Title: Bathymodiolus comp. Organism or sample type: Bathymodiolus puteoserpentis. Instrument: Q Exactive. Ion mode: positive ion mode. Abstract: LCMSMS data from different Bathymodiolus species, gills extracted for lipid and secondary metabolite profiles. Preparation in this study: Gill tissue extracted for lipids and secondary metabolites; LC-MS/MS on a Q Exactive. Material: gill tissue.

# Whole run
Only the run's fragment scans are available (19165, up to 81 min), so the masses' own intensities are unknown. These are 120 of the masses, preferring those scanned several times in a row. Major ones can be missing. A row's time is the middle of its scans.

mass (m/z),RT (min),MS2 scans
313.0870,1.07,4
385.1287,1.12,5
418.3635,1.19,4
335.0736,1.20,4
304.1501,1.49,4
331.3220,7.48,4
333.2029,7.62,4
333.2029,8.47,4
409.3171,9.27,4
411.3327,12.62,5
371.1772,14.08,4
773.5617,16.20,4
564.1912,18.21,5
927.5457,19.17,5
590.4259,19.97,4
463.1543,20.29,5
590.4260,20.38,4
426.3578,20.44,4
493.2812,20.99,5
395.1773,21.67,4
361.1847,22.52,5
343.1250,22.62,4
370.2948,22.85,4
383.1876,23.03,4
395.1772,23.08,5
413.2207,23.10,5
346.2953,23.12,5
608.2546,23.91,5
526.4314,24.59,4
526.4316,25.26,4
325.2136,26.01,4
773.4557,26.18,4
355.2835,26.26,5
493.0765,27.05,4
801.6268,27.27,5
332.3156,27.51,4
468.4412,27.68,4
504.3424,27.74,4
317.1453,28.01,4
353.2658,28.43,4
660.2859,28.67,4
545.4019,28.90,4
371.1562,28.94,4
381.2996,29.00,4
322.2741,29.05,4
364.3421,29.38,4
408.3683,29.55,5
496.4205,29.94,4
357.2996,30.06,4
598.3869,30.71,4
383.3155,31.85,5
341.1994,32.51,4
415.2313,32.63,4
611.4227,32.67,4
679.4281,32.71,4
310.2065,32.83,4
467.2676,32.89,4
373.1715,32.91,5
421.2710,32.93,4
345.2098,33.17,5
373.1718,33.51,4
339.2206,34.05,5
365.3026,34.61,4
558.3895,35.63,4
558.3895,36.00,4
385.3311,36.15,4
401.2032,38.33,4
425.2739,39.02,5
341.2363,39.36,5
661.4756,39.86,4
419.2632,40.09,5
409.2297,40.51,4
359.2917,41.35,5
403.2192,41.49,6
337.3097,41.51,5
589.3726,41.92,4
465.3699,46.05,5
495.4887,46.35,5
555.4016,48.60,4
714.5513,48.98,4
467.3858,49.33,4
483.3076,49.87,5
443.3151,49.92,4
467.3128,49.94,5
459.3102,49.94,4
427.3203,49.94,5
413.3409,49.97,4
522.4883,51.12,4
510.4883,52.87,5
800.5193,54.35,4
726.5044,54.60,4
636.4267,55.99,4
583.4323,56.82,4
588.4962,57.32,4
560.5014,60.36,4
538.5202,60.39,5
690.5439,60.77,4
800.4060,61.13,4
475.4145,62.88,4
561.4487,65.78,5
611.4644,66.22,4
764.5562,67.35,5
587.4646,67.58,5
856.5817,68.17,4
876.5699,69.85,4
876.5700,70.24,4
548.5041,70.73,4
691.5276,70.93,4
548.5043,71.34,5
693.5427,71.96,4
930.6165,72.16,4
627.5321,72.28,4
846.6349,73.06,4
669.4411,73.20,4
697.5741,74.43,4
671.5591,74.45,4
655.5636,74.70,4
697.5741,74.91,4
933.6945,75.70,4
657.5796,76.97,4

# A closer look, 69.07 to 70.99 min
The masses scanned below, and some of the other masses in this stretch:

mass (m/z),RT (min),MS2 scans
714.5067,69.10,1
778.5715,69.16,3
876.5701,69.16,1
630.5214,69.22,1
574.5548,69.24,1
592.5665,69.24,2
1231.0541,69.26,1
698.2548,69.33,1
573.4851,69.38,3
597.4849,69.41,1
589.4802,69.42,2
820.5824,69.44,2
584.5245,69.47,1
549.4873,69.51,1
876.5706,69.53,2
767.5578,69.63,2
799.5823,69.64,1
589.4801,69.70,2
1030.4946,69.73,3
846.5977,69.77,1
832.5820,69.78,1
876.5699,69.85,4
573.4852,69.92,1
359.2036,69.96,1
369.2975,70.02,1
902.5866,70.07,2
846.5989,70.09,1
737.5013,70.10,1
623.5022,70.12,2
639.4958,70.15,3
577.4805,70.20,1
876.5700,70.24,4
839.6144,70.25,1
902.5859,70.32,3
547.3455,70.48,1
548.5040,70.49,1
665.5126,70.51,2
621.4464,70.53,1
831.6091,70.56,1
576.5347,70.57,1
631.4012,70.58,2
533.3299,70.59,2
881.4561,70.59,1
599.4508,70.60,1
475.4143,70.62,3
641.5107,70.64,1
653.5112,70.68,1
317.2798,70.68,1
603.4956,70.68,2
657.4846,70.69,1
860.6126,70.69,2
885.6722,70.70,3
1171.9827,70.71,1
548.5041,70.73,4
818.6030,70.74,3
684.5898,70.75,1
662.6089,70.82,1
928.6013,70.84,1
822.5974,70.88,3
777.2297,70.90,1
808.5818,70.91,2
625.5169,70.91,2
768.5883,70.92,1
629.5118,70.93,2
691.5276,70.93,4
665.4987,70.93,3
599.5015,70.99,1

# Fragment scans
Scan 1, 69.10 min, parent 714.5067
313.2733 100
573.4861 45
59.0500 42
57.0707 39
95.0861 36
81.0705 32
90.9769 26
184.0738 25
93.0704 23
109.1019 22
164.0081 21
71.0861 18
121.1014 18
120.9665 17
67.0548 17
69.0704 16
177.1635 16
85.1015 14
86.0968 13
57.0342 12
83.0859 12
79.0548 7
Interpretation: Composition C39H73NO8P+; not identified further.
Peak formulas, by exact mass:
  m/z 184.0738 C5H15NO4P+
  m/z 177.1635 C13H21+
  m/z 121.1014 C9H13+
  m/z 109.1019 C8H13+
  m/z 95.0861 C7H11+
  m/z 93.0704 C7H9+
  m/z 86.0968 C5H12N+
  m/z 85.1015 C6H13+
  m/z 83.0859 C6H11+
  m/z 81.0705 C6H9+
  m/z 79.0548 C6H7+
  m/z 71.0861 C5H11+
  m/z 69.0704 C5H9+
  m/z 67.0548 C5H7+
  m/z 59.0500 C3H7O+
  m/z 57.0707 C4H9+
  m/z 57.0342 C3H5O+

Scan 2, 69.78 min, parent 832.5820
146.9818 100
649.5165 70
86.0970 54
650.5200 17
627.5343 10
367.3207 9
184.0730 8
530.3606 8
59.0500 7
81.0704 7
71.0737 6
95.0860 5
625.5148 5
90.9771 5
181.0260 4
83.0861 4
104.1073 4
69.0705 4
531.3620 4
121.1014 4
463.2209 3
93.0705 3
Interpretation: Likely formula C46H84NO8P ([M+Na]+, ion C46H84NNaO8P+).
Peak formulas, by exact mass:
  m/z 627.5343 C39H72NaO4+
  m/z 367.3207 C23H43O3+
  m/z 146.9818 C2H5NaO4P+
  m/z 95.0860 C7H11+
  m/z 86.0970 C5H12N+
  m/z 83.0861 C6H11+
  m/z 81.0704 C6H9+
  m/z 59.0500 C3H7O+

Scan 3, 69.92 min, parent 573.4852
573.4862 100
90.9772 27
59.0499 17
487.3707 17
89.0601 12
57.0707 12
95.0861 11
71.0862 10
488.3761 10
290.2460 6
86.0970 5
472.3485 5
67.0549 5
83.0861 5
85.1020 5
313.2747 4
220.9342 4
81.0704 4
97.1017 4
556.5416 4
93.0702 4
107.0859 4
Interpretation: Fragments with one fitting formula: 107.0859 C8H11+, 97.1017 C7H13+, 95.0861 C7H11+, 93.0702 C7H9+, 89.0601 C4H9O2+, 86.0970 C5H12N+, 83.0861 C6H11+, 81.0704 C6H9+, 71.0862 C5H11+, 67.0549 C5H7+. Often a marker: 89.0601 (polyethylene glycol unit); isomers are possible. Formula: undetermined. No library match.

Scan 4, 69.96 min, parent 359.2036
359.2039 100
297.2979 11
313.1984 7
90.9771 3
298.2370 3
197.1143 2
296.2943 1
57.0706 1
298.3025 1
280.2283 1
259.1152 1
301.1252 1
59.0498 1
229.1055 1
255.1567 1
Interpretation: Neutral losses: CH2O2 to 313.1984. Fragments with one fitting formula: 59.0498 C3H7O+, 57.0706 C4H9+. Formula: undetermined. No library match.

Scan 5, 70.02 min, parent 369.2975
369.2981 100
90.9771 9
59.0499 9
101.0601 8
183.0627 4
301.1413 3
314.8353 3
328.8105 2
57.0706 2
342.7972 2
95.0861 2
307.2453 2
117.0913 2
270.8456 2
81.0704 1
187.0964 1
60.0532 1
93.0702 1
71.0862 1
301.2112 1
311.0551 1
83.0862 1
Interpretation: Fragments with one fitting formula: 117.0913 C6H13O2+, 101.0601 C5H9O2+, 95.0861 C7H11+, 93.0702 C7H9+, 83.0862 C6H11+, 81.0704 C6H9+, 71.0862 C5H11+, 57.0706 C4H9+. Formula: undetermined. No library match.

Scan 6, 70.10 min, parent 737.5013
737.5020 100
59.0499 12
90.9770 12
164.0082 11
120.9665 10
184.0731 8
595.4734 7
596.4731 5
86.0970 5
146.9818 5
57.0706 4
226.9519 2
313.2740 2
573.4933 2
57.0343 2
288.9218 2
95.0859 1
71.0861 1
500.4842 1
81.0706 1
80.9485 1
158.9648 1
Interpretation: Fragments with one fitting formula: 95.0859 C7H11+, 86.0970 C5H12N+, 81.0706 C6H9+, 71.0861 C5H11+. Formula: undetermined. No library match.

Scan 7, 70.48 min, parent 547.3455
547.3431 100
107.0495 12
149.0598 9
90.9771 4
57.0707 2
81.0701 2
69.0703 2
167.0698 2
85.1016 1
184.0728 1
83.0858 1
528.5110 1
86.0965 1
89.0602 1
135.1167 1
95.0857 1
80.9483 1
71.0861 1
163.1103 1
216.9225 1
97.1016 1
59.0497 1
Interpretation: Fragments with one fitting formula: 135.1167 C10H15+, 107.0495 C7H7O+, 97.1016 C7H13+, 95.0857 C7H11+, 89.0602 C4H9O2+, 86.0965 C5H12N+, 85.1016 C6H13+, 83.0858 C6H11+, 81.0701 C6H9+, 71.0861 C5H11+, 69.0703 C5H9+, 59.0497 C3H7O+. Formula: undetermined. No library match.

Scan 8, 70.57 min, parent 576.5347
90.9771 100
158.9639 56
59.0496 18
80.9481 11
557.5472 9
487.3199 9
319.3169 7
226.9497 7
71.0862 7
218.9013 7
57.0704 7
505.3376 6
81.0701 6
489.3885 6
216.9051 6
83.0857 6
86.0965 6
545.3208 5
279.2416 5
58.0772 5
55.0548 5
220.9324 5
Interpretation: Fragments with one fitting formula: 86.0965 C5H12N+, 83.0857 C6H11+, 81.0701 C6H9+, 71.0862 C5H11+, 59.0496 C3H7O+, 57.0704 C4H9+. Formula: undetermined. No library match.

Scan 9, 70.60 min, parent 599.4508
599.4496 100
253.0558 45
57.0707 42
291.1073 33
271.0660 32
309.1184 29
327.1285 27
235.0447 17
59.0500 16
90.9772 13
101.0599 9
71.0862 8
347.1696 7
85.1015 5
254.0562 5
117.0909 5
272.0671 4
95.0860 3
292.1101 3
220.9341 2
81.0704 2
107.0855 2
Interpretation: Fragments with one fitting formula: 117.0909 C6H13O2+, 101.0599 C5H9O2+, 95.0860 C7H11+, 85.1015 C6H13+, 71.0862 C5H11+. Formula: undetermined. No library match.

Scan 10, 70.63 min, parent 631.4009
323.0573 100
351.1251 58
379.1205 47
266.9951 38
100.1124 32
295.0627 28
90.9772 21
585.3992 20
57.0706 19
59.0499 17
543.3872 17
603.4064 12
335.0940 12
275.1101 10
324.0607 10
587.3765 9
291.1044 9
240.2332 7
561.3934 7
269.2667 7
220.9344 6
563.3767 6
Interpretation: Fragments with one fitting formula: 100.1124 C6H14N+, 59.0499 C3H7O+. Formula: undetermined. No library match.

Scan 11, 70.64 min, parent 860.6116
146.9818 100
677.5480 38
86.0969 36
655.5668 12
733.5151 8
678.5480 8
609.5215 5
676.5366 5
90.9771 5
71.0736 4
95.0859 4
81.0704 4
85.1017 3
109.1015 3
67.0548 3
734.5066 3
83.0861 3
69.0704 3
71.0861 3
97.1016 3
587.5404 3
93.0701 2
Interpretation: Best ion formula, uncertain: C48H88NNaO8P+.
Peak formulas, by exact mass:
  m/z 733.5151 C41H75NaO7P+
  m/z 146.9818 C2H5NaO4P+
  m/z 86.0969 C5H12N+

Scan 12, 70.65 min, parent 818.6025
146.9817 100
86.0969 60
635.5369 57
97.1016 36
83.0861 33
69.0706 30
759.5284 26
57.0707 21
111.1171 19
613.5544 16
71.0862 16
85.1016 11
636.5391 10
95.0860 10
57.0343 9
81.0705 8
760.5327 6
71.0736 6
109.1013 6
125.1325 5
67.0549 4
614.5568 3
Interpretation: Likely the lipid PC O-38:4 (C46H86NO7P, [M+Na]+).
Peak formulas, by exact mass:
  m/z 613.5544 C39H74NaO3+
  m/z 146.9817 C2H5NaO4P+
  m/z 125.1325 C9H17+
  m/z 111.1171 C8H15+
  m/z 109.1013 C8H13+
  m/z 97.1016 C7H13+
  m/z 95.0860 C7H11+
  m/z 86.0969 C5H12N+
  m/z 85.1016 C6H13+
  m/z 83.0861 C6H11+
  m/z 81.0705 C6H9+
  m/z 71.0862 C5H11+
  m/z 69.0706 C5H9+
  m/z 67.0549 C5H7+
  m/z 57.0707 C4H9+
  m/z 57.0343 C3H5O+

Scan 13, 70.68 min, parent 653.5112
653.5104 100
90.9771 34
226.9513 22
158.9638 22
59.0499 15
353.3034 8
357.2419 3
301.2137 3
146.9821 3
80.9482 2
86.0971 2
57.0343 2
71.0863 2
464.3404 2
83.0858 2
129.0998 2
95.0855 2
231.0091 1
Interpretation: Likely inorganic or metal-containing ion.

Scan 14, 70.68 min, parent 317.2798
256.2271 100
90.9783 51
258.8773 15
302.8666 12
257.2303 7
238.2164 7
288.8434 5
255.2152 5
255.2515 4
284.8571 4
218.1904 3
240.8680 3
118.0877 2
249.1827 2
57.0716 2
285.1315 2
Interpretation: Best ion formula, uncertain: C17H37N2O3+.
Ranked candidates for C17H36N2O3 [M+H]+:
  C[N+](C)([O-])CCCNC(=O)CCCCCCCCCCCO (in silico), p=0.07
  CCCCCCCCCC(O)CC(=O)NCCC[N+](C)(C)[O-] (in silico), p=0.03
  not listed, p=0.90
Peak formulas, by exact mass:
  m/z 256.2271 C15H30NO2+
  m/z 238.2164 C15H28NO+

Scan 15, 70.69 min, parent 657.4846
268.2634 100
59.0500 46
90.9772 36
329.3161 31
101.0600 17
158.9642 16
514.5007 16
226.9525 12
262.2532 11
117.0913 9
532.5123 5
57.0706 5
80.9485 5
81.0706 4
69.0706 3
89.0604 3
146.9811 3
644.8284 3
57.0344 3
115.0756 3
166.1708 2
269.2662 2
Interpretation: Best ion formula, uncertain: C39H70KO5+. This ion alone may not settle the call. Some main peaks are unassigned, so the spectrum may be mixed.

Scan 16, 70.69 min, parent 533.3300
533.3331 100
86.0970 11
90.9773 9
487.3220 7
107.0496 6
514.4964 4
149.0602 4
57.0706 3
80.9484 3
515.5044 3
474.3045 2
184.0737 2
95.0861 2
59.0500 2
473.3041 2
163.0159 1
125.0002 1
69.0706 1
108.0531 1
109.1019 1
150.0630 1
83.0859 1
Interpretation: Fragments with one fitting formula: 109.1019 C8H13+, 107.0496 C7H7O+, 95.0861 C7H11+, 86.0970 C5H12N+, 83.0859 C6H11+, 69.0706 C5H9+, 57.0706 C4H9+. Formula: undetermined. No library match.

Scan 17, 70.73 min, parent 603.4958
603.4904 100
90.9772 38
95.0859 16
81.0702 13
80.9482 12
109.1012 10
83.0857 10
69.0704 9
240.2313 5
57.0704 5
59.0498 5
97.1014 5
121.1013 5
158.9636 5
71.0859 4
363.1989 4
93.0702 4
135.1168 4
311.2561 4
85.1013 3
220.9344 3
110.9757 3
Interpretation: Fragments with one fitting formula: 135.1168 C10H15+, 121.1013 C9H13+, 109.1012 C8H13+, 97.1014 C7H13+, 95.0859 C7H11+, 93.0702 C7H9+, 85.1013 C6H13+, 83.0857 C6H11+, 81.0702 C6H9+, 71.0859 C5H11+, 69.0704 C5H9+, 59.0498 C3H7O+, 57.0704 C4H9+. Formula: undetermined. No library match.

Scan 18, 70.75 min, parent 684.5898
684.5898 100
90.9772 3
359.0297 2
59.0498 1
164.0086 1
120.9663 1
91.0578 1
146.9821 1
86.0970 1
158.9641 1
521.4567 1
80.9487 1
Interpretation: Composition C42H79NNaO4+; not identified further. This ion alone may not settle the call.

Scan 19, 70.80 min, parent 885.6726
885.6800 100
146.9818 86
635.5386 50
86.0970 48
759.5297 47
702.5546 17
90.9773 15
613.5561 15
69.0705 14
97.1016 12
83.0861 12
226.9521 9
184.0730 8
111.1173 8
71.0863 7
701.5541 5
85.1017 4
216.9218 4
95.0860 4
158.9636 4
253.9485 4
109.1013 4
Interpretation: Fragments with one fitting formula: 111.1173 C8H15+, 97.1016 C7H13+, 86.0970 C5H12N+, 85.1017 C6H13+, 83.0861 C6H11+, 71.0863 C5H11+, 69.0705 C5H9+. Formula: undetermined. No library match.

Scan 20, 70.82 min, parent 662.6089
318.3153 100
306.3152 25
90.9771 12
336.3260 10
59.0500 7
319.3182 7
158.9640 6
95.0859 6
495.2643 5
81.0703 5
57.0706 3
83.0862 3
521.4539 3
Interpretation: Composition C42H80NO4+; not identified further.

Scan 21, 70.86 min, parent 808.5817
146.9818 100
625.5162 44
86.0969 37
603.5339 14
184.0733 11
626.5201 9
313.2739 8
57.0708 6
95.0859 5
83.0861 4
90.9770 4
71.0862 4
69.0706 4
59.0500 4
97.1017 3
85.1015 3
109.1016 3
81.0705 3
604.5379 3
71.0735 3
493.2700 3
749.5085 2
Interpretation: Likely formula C44H84NO8P ([M+Na]+, ion C44H84NNaO8P+). Class: Glycerophospholipids.
Peak formulas, by exact mass:
  m/z 603.5339 C37H72NaO4+
  m/z 313.2739 C19H37O3+
  m/z 146.9818 C2H5NaO4P+
  m/z 95.0859 C7H11+
  m/z 86.0969 C5H12N+
  m/z 83.0861 C6H11+
  m/z 57.0708 C4H9+

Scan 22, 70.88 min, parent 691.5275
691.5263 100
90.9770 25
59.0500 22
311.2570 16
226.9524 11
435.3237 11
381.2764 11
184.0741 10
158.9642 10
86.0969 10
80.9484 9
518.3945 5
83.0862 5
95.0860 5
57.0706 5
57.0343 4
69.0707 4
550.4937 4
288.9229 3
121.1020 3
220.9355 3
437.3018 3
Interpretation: Fragments with one fitting formula: 121.1020 C9H13+, 95.0860 C7H11+, 86.0969 C5H12N+, 83.0862 C6H11+, 57.0706 C4H9+. Formula: undetermined. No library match.

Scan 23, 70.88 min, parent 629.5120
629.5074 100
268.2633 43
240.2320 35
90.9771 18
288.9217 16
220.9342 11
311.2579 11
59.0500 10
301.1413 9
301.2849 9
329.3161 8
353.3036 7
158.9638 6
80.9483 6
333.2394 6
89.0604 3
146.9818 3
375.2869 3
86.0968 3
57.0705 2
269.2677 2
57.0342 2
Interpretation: Fragments with one fitting formula: 89.0604 C4H9O2+, 86.0968 C5H12N+, 57.0705 C4H9+. Formula: undetermined. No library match.

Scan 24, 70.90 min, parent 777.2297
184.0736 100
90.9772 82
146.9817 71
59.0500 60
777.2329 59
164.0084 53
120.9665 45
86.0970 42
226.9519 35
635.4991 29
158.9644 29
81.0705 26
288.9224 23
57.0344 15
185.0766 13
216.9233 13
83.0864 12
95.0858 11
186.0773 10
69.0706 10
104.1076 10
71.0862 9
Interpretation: Fragments with one fitting formula: 104.1076 C5H14NO+, 95.0858 C7H11+, 86.0970 C5H12N+, 81.0705 C6H9+, 71.0862 C5H11+, 69.0706 C5H9+. Formula: undetermined. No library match.

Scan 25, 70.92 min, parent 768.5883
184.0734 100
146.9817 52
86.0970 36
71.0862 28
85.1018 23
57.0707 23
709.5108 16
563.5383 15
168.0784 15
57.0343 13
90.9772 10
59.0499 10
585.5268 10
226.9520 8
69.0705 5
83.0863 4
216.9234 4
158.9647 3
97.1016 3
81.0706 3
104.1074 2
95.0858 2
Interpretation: Best ion formula, uncertain: C42H84NNaO7P+. Class: Glycerophospholipids.
Peak formulas, by exact mass:
  m/z 585.5268 C39H69O3+
  m/z 563.5383 C35H72NaO3+
  m/z 146.9817 C2H5NaO4P+
  m/z 86.0970 C5H12N+
  m/z 85.1018 C6H13+
  m/z 83.0863 C6H11+
  m/z 71.0862 C5H11+
  m/z 69.0705 C5H9+
  m/z 59.0499 C3H7O+
  m/z 57.0707 C4H9+
  m/z 57.0343 C3H5O+

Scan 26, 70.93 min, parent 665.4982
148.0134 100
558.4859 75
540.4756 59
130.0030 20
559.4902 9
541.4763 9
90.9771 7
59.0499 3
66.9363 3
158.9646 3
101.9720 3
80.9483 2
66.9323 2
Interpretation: Likely formula C36H71N2O5P ([M+Na]+, ion C36H71N2NaO5P+). This ion alone may not settle the call.
Peak formulas, by exact mass:
  m/z 540.4756 C34H63NNaO2+
  m/z 148.0134 C2H8NNaO3P+

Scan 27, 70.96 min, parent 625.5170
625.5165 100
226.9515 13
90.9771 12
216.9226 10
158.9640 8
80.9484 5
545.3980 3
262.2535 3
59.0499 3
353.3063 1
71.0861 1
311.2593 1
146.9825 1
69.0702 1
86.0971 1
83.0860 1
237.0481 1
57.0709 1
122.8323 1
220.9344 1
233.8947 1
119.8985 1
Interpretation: Likely inorganic or metal-containing ion.

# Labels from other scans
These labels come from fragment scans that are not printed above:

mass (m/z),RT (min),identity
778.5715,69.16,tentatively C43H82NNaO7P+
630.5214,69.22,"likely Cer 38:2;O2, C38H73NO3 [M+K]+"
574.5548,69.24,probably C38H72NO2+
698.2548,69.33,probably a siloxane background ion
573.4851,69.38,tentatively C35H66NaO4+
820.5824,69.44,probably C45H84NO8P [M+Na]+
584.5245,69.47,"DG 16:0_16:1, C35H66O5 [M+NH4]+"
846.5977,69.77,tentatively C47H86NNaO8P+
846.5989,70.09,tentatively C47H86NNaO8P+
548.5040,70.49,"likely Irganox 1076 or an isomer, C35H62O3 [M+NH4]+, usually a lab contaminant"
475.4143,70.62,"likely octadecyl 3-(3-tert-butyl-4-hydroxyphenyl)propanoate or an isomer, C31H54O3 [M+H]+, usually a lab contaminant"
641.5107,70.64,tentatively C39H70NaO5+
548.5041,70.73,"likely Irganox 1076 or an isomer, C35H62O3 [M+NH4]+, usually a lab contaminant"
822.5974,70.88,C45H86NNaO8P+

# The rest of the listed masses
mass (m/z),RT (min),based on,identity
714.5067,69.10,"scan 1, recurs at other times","C39H73NO8P+ (perhaps background, or a peak's tail)"
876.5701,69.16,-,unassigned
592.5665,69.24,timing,probably [M+H]+ of the molecule that gives 630.5214 (likely Cer 38:2;O2)
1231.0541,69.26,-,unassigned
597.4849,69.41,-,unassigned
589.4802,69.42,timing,probably [M+Na]+ of the molecule that gives 584.5245 (DG 16:0_16:1)
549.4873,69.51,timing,probably [M+H-H2O]+ of the molecule that gives 584.5245 (DG 16:0_16:1)
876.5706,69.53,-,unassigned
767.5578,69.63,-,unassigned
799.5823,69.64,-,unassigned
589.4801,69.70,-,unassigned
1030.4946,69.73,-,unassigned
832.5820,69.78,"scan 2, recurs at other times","probably C46H84NO8P [M+Na]+ (perhaps background, or a peak's tail)"
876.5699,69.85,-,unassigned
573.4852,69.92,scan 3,unassigned
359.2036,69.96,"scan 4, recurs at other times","unassigned (perhaps background, or a peak's tail)"
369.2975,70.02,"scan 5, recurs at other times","unassigned (perhaps background, or a peak's tail)"
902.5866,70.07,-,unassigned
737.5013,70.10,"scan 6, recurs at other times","unassigned (perhaps background, or a peak's tail)"
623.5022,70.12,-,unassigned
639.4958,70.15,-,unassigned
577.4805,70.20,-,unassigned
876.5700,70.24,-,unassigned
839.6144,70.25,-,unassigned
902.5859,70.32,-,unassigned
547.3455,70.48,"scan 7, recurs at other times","unassigned (perhaps background, or a peak's tail)"
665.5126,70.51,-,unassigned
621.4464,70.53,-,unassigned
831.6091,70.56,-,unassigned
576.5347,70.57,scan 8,unassigned
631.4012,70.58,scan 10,unassigned
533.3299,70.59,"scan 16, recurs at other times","unassigned (perhaps background, or a peak's tail)"
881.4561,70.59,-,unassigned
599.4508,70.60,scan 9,unassigned
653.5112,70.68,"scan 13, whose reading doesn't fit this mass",unassigned
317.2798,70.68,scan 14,tentatively C17H37N2O3+
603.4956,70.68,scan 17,unassigned
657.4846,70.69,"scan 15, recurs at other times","tentatively C39H70KO5+ (the spectrum may be mixed) (perhaps background, or a peak's tail)"
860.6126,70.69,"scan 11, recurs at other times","tentatively C48H88NNaO8P+ (perhaps background, or a peak's tail)"
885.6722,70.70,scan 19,unassigned
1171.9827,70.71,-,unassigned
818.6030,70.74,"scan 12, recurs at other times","likely PC O-38:4, C46H86NO7P [M+Na]+ (perhaps background, or a peak's tail)"
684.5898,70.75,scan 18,probably C42H79NNaO4+
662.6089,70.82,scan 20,probably C42H80NO4+
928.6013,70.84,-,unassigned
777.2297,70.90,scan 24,unassigned
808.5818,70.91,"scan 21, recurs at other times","probably C44H84NO8P [M+Na]+ (perhaps background, or a peak's tail)"
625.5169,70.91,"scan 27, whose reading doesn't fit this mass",unassigned
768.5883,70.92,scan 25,tentatively C42H84NNaO7P+
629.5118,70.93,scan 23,unassigned
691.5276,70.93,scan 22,unassigned
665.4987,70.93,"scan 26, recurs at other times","probably C36H71N2O5P [M+Na]+ (perhaps background, or a peak's tail)"
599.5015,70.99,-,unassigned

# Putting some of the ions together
- At 69.22 min, 2 masses probably come from one molecule, likely Cer 38:2;O2 (C38H73NO3): 630.5214 [M+K]+ and 592.5665 [M+H]+.
- At 69.47 min, 3 masses probably come from one molecule, DG 16:0_16:1 (C35H66O5): 584.5245 [M+NH4]+, 589.4802 [M+Na]+ and 549.4873 [M+H-H2O]+.